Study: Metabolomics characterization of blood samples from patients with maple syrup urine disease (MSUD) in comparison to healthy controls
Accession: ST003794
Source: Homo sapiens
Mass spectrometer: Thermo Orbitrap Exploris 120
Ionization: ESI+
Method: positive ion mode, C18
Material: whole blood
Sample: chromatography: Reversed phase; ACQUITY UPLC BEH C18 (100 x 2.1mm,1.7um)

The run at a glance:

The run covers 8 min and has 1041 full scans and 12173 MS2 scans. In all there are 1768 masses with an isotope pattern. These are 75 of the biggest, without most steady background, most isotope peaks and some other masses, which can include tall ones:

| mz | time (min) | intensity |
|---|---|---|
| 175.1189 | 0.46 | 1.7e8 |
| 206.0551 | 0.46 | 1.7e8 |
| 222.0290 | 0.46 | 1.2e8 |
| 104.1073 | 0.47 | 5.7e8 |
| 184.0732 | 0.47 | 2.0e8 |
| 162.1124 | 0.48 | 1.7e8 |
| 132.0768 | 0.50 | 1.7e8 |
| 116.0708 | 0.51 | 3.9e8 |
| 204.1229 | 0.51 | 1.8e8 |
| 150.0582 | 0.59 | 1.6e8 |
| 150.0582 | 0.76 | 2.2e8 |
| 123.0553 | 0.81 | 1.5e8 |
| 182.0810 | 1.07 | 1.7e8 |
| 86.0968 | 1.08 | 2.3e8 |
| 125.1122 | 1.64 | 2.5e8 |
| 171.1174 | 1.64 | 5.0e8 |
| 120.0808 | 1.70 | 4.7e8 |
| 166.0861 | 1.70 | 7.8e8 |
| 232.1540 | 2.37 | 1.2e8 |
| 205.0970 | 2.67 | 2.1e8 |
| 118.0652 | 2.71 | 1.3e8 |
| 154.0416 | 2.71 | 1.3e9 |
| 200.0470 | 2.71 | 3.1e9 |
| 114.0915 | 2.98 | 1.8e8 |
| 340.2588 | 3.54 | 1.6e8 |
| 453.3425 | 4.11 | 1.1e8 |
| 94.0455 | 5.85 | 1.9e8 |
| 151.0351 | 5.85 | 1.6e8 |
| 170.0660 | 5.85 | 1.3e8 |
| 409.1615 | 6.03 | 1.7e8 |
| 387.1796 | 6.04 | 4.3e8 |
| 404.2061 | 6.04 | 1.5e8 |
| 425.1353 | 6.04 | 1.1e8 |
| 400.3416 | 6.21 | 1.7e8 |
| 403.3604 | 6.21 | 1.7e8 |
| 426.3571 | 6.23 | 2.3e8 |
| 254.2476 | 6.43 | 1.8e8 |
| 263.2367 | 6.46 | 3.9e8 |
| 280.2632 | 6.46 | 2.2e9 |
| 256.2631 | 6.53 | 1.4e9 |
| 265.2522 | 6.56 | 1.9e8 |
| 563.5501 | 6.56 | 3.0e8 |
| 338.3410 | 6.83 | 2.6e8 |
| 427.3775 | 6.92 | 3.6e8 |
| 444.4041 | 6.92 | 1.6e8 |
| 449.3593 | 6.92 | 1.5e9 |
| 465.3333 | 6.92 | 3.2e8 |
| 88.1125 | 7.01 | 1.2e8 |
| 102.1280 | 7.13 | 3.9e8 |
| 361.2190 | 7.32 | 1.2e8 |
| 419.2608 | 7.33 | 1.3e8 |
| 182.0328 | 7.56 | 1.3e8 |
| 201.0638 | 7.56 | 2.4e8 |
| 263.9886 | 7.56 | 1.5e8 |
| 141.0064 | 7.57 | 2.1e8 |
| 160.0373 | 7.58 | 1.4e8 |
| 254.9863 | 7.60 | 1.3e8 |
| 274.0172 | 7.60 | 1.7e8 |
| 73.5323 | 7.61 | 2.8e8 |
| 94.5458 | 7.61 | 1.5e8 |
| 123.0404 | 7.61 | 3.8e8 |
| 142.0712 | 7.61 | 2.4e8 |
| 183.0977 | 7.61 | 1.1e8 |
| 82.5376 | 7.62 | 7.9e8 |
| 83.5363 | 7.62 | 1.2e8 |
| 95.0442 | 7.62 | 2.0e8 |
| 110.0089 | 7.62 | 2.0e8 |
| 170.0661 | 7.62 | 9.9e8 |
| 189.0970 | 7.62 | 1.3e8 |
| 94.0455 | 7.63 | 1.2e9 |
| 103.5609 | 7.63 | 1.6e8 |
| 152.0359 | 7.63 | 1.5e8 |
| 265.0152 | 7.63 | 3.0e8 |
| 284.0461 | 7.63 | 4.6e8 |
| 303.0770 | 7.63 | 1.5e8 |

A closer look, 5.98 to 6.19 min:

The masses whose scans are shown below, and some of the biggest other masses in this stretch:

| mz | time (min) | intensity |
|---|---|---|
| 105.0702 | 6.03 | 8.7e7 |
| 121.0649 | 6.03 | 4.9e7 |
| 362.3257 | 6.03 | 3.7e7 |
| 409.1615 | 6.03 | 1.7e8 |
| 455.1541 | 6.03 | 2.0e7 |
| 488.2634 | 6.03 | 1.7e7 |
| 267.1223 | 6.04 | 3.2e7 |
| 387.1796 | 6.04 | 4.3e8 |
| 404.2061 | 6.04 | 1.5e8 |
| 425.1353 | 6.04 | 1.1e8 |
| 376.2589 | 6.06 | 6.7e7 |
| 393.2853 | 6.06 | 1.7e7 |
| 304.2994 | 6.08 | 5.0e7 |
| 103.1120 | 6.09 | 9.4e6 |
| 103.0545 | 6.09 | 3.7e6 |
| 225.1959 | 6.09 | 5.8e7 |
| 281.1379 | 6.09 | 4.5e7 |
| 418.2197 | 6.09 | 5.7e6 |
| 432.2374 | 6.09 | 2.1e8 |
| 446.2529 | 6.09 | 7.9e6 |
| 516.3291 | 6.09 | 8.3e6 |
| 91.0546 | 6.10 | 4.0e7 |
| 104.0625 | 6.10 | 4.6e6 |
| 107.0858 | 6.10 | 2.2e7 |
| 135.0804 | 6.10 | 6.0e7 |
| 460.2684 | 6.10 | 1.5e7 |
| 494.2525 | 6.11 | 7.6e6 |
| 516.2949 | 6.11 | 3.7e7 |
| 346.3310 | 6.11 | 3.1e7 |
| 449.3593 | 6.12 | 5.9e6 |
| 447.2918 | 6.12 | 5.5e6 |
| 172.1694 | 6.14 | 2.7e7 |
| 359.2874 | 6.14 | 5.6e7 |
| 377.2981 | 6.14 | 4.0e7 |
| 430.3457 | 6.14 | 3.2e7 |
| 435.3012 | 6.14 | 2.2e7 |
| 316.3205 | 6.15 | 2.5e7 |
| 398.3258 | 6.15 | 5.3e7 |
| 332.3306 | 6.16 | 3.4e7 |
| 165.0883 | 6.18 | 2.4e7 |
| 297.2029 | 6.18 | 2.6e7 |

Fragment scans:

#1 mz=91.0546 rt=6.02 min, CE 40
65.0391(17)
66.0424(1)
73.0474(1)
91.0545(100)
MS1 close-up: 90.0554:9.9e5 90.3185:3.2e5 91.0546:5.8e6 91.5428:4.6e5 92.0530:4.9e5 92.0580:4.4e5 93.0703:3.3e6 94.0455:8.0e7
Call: Best ion formula, uncertain: C7H7+. Confidence 0.85.
Annotated peaks:
  91.0545 = precursor
  65.0391 = C5H5+ loss of C2H2

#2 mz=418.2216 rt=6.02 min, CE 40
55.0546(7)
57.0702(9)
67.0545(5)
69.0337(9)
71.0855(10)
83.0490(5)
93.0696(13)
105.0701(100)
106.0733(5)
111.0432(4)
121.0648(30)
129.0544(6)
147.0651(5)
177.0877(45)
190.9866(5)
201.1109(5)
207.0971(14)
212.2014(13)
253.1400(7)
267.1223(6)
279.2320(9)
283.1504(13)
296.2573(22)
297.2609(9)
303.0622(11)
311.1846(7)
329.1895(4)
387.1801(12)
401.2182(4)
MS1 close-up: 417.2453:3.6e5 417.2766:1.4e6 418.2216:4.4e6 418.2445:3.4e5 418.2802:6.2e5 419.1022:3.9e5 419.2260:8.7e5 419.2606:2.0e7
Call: Losses from the precursor: CH5N to 387.1801. By mass alone: 129.0544 C6H9O3+, 121.0648 C8H9O+, 105.0701 C8H9+, 93.0696 C7H9+, 83.0490 C5H7O+, 71.0855 C5H11+, 69.0337 C4H5O+, 57.0702 C4H9+, 55.0546 C4H7+. No confident formula. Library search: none. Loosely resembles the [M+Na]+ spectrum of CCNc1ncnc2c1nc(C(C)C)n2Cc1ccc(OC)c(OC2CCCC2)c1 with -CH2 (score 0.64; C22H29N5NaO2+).

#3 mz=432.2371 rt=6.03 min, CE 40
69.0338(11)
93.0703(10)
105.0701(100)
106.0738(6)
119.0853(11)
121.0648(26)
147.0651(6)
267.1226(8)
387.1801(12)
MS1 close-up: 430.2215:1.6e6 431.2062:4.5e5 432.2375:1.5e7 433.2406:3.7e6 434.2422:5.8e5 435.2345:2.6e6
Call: Best ion formula, uncertain: C24H34NO6+. Confidence 0.85.
Annotated peaks:
  387.1801 = C22H27O6+ loss of C2H7N
  267.1226 = C14H19O5+ loss of C10H15NO
  147.0651 = C6H11O4+
  121.0648 = C8H9O+
  119.0853 = C9H11+
  105.0701 = C8H9+
  93.0703 = C7H9+
  69.0338 = C4H5O+

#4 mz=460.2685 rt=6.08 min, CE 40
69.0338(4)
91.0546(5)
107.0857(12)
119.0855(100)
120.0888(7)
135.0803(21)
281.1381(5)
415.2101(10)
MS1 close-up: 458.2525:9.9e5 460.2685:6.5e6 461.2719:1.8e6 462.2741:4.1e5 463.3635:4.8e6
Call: Tentative formulas, best first: C26H38NO6+ 0.83. Under C26H38NO6+: assigned ions: 281.1381 C15H21O5+, 135.0803 C9H11O+, 119.0855 C9H11+, 107.0857 C8H11+, 91.0546 C7H7+, 69.0338 C4H5O+. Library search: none.

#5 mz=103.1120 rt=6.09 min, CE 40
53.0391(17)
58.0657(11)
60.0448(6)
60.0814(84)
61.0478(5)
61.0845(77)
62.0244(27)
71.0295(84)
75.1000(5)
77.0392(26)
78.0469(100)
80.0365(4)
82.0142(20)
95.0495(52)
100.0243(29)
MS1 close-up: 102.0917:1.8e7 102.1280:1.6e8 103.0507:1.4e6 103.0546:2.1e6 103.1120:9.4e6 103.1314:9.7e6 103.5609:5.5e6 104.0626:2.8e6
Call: Best ion formula, uncertain: C6H15O+. This ion alone may not settle the call. Much of the strong signal is not assigned to this ion. The spectrum may be mixed.

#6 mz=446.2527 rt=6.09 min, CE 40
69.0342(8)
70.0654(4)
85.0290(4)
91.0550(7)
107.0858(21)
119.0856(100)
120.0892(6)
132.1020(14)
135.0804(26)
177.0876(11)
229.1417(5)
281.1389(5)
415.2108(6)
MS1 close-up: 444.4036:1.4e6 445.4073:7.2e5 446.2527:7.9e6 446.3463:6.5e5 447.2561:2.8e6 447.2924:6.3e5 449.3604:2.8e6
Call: C25H36NO6+; most likely C25H32O6 as [M+NH4]+. No structure assigned. Confidence 0.86.
Structure candidates for C25H32O6 [M+NH4]+, most likely first:
  Cc1ccc(C2OC(C(O)CO)C3OC(c4ccc(C)c(C)c4)OC(C)C3O2)cc1C 13%
  Cc1ccc(C2OC3COC(c4ccc(C(C)C)cc4)OC3C(C(O)CO)O2)cc1C 9%
  Cc1ccc(C2OCC3OC(c4ccc(C(C)C)cc4)OC(C(O)CO)C3O2)cc1C 5%
  other 73%
Annotated peaks:
  415.2108 = C24H31O6+ loss of CH5N
  281.1389 = C15H21O5+ loss of C10H15NO
  135.0804 = C9H11O+
  119.0856 = C9H11+
  107.0858 = C8H11+
  91.0550 = C7H7+
  85.0290 = C4H5O2+
  69.0342 = C4H5O+

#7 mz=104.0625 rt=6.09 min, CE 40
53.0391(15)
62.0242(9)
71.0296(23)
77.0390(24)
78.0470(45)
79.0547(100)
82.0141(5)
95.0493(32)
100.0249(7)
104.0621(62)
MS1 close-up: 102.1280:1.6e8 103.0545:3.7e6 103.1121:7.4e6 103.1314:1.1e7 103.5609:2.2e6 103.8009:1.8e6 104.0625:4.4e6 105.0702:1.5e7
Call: By mass alone: 77.0390 C6H5+. No confident formula. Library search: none. The spectrum may be mixed.

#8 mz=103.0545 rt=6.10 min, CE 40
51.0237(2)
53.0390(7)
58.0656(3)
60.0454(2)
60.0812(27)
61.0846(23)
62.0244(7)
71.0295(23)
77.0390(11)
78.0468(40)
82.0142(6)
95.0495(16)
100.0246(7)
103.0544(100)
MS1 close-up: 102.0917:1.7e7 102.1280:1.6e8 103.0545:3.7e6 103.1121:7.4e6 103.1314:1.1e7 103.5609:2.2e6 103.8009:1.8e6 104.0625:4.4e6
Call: Best ion formula, uncertain: C8H7+. This ion alone may not settle the call. The spectrum may be mixed.

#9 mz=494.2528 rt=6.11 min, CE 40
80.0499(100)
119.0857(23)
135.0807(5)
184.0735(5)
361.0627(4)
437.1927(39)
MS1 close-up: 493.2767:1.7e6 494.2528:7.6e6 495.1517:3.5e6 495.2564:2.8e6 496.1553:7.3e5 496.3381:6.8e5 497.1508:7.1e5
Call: By mass alone: 119.0857 C9H11+, 80.0499 C5H6N+. No confident formula. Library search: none.

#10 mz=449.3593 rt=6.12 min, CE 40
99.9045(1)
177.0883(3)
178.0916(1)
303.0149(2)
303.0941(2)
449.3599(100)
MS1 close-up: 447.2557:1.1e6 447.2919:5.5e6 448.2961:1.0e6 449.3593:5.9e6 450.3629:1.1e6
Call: Ion formula C26H50NaO4+; adduct and structure open. This ion alone may not settle the call.

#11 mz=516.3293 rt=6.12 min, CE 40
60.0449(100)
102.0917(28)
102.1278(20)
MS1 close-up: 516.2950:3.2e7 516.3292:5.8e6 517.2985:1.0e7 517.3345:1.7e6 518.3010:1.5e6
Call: Tentative formulas, best first: C23H51NO9P+ 0.52; C28H47NNaO6+ 0.15. The first would be C23H50NO9P as [M+H]+. Under C23H51NO9P+: peaks explained: 102.1278 C6H16N+, 102.0917 C5H12NO+, 60.0449 C2H6NO+. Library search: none. The spectrum may be mixed.

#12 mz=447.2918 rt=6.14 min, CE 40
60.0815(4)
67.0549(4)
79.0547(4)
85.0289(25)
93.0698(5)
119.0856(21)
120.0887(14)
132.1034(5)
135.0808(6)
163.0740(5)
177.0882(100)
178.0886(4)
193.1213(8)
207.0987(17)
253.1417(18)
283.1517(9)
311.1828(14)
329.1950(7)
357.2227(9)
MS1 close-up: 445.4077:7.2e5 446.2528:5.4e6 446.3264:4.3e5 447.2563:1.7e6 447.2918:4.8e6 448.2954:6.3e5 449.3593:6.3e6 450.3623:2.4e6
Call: By mass alone: 135.0808 C9H11O+, 119.0856 C9H11+, 93.0698 C7H9+, 85.0289 C4H5O2+. Often a marker: 85.0289 (the acylcarnitine marker); isomers are possible. No confident formula. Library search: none.

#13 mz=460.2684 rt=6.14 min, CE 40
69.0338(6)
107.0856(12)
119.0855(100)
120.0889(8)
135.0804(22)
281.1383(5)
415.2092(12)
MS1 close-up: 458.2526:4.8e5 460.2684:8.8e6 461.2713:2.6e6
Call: Tentative formulas, best first: C26H38NO6+ 0.76. Under C26H38NO6+: fragments: 281.1383 C15H21O5+, 135.0804 C9H11O+, 119.0855 C9H11+, 107.0856 C8H11+, 69.0338 C4H5O+. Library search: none.

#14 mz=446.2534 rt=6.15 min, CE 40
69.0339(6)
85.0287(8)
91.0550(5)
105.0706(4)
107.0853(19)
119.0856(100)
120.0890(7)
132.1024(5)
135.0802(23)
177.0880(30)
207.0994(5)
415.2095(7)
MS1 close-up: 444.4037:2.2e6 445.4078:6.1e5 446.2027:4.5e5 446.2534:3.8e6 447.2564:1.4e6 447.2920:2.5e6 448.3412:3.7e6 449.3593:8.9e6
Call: C25H36NO6+; most likely C25H32O6 as [M+NH4]+. No structure assigned. Confidence 0.86.
Structure candidates for C25H32O6 [M+NH4]+, most likely first:
  Cc1ccc(C2OC(C(O)CO)C3OC(c4ccc(C)c(C)c4)OC(C)C3O2)cc1C 13%
  Cc1ccc(C2OC3COC(c4ccc(C(C)C)cc4)OC3C(C(O)CO)O2)cc1C 9%
  Cc1ccc(C2OCC3OC(c4ccc(C(C)C)cc4)OC(C(O)CO)C3O2)cc1C 5%
  other 73%
Annotated peaks:
  135.0802 = C9H11O+
  119.0856 = C9H11+
  107.0853 = C8H11+
  105.0706 = C8H9+
  91.0550 = C7H7+
  85.0287 = C4H5O2+
  69.0339 = C4H5O+

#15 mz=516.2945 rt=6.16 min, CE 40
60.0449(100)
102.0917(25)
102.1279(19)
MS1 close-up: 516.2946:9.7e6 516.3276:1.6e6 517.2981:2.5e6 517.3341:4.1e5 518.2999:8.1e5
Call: Tentative formulas, best first: C29H42NO7+ 0.87. Under C29H42NO7+: assigned ions: 102.1279 C6H16N+, 102.0917 C5H12NO+, 60.0449 C2H6NO+. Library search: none.

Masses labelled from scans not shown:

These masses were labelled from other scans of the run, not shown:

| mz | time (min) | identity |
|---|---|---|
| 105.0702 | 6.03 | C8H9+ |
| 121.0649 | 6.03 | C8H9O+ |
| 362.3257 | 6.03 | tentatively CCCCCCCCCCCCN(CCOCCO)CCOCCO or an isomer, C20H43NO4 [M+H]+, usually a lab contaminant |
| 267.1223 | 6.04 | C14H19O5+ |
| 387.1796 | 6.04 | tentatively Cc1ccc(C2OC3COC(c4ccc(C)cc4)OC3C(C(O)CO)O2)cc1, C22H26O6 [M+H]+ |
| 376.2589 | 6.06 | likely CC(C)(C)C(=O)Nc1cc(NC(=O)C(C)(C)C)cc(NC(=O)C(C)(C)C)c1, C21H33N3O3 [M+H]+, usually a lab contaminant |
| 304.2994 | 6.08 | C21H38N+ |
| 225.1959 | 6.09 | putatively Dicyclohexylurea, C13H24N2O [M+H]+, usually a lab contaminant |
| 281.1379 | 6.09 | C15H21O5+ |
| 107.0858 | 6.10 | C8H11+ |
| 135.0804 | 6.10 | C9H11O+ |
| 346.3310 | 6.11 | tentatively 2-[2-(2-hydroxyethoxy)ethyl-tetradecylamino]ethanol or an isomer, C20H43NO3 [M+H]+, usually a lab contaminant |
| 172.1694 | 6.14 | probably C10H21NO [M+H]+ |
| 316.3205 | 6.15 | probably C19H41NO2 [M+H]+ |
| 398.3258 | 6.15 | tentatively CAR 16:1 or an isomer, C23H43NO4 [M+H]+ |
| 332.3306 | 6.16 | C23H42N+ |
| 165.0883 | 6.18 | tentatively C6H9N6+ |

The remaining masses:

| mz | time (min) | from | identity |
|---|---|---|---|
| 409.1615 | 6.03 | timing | probably [M+Na]+ of the molecule that gives 387.1796 (C22H26O6) |
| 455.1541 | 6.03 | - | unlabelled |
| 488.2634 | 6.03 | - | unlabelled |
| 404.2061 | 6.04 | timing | probably [M+NH4]+ of the molecule that gives 387.1796 (C22H26O6) |
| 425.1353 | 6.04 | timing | probably [M+K]+ of the molecule that gives 387.1796 (C22H26O6) |
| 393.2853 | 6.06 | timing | probably [M+NH4]+ of the molecule that gives 376.2589 (C21H33N3O3), usually a lab contaminant |
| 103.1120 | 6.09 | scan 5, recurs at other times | tentatively C6H15O+ (the spectrum may be mixed) (perhaps background, or a peak's tail) |
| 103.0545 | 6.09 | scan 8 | tentatively C8H7+ (the spectrum may be mixed) |
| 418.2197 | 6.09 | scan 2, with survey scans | probably an isotope peak of 415.2109 |
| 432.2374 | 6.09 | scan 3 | tentatively C24H34NO6+ |
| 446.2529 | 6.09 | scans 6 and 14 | probably C25H32O6 [M+NH4]+ |
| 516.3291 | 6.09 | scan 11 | unlabelled |
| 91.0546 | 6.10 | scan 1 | tentatively C7H7+ |
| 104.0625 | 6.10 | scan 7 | unlabelled |
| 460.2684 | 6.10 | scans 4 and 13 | unlabelled |
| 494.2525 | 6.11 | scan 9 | unlabelled |
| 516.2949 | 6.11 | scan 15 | unlabelled |
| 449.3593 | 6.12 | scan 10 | probably C26H50NaO4+ |
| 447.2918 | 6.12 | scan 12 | unlabelled |
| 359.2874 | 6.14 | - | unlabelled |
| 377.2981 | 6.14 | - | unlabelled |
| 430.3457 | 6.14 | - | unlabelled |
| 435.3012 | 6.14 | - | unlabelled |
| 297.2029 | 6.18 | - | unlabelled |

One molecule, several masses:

- At 6.04 min, 4 masses probably come from one molecule, tentatively Cc1ccc(C2OC3COC(c4ccc(C)cc4)OC3C(C(O)CO)O2)cc1 (C22H26O6): 387.1796 [M+H]+, 409.1615 [M+Na]+, 404.2061 [M+NH4]+ and 425.1353 [M+K]+.
- At 6.06 min, 2 masses probably come from one molecule, likely CC(C)(C)C(=O)Nc1cc(NC(=O)C(C)(C)C)cc(NC(=O)C(C)(C)C)c1 (C21H33N3O3), usually a lab contaminant: 376.2589 [M+H]+ and 393.2853 [M+NH4]+.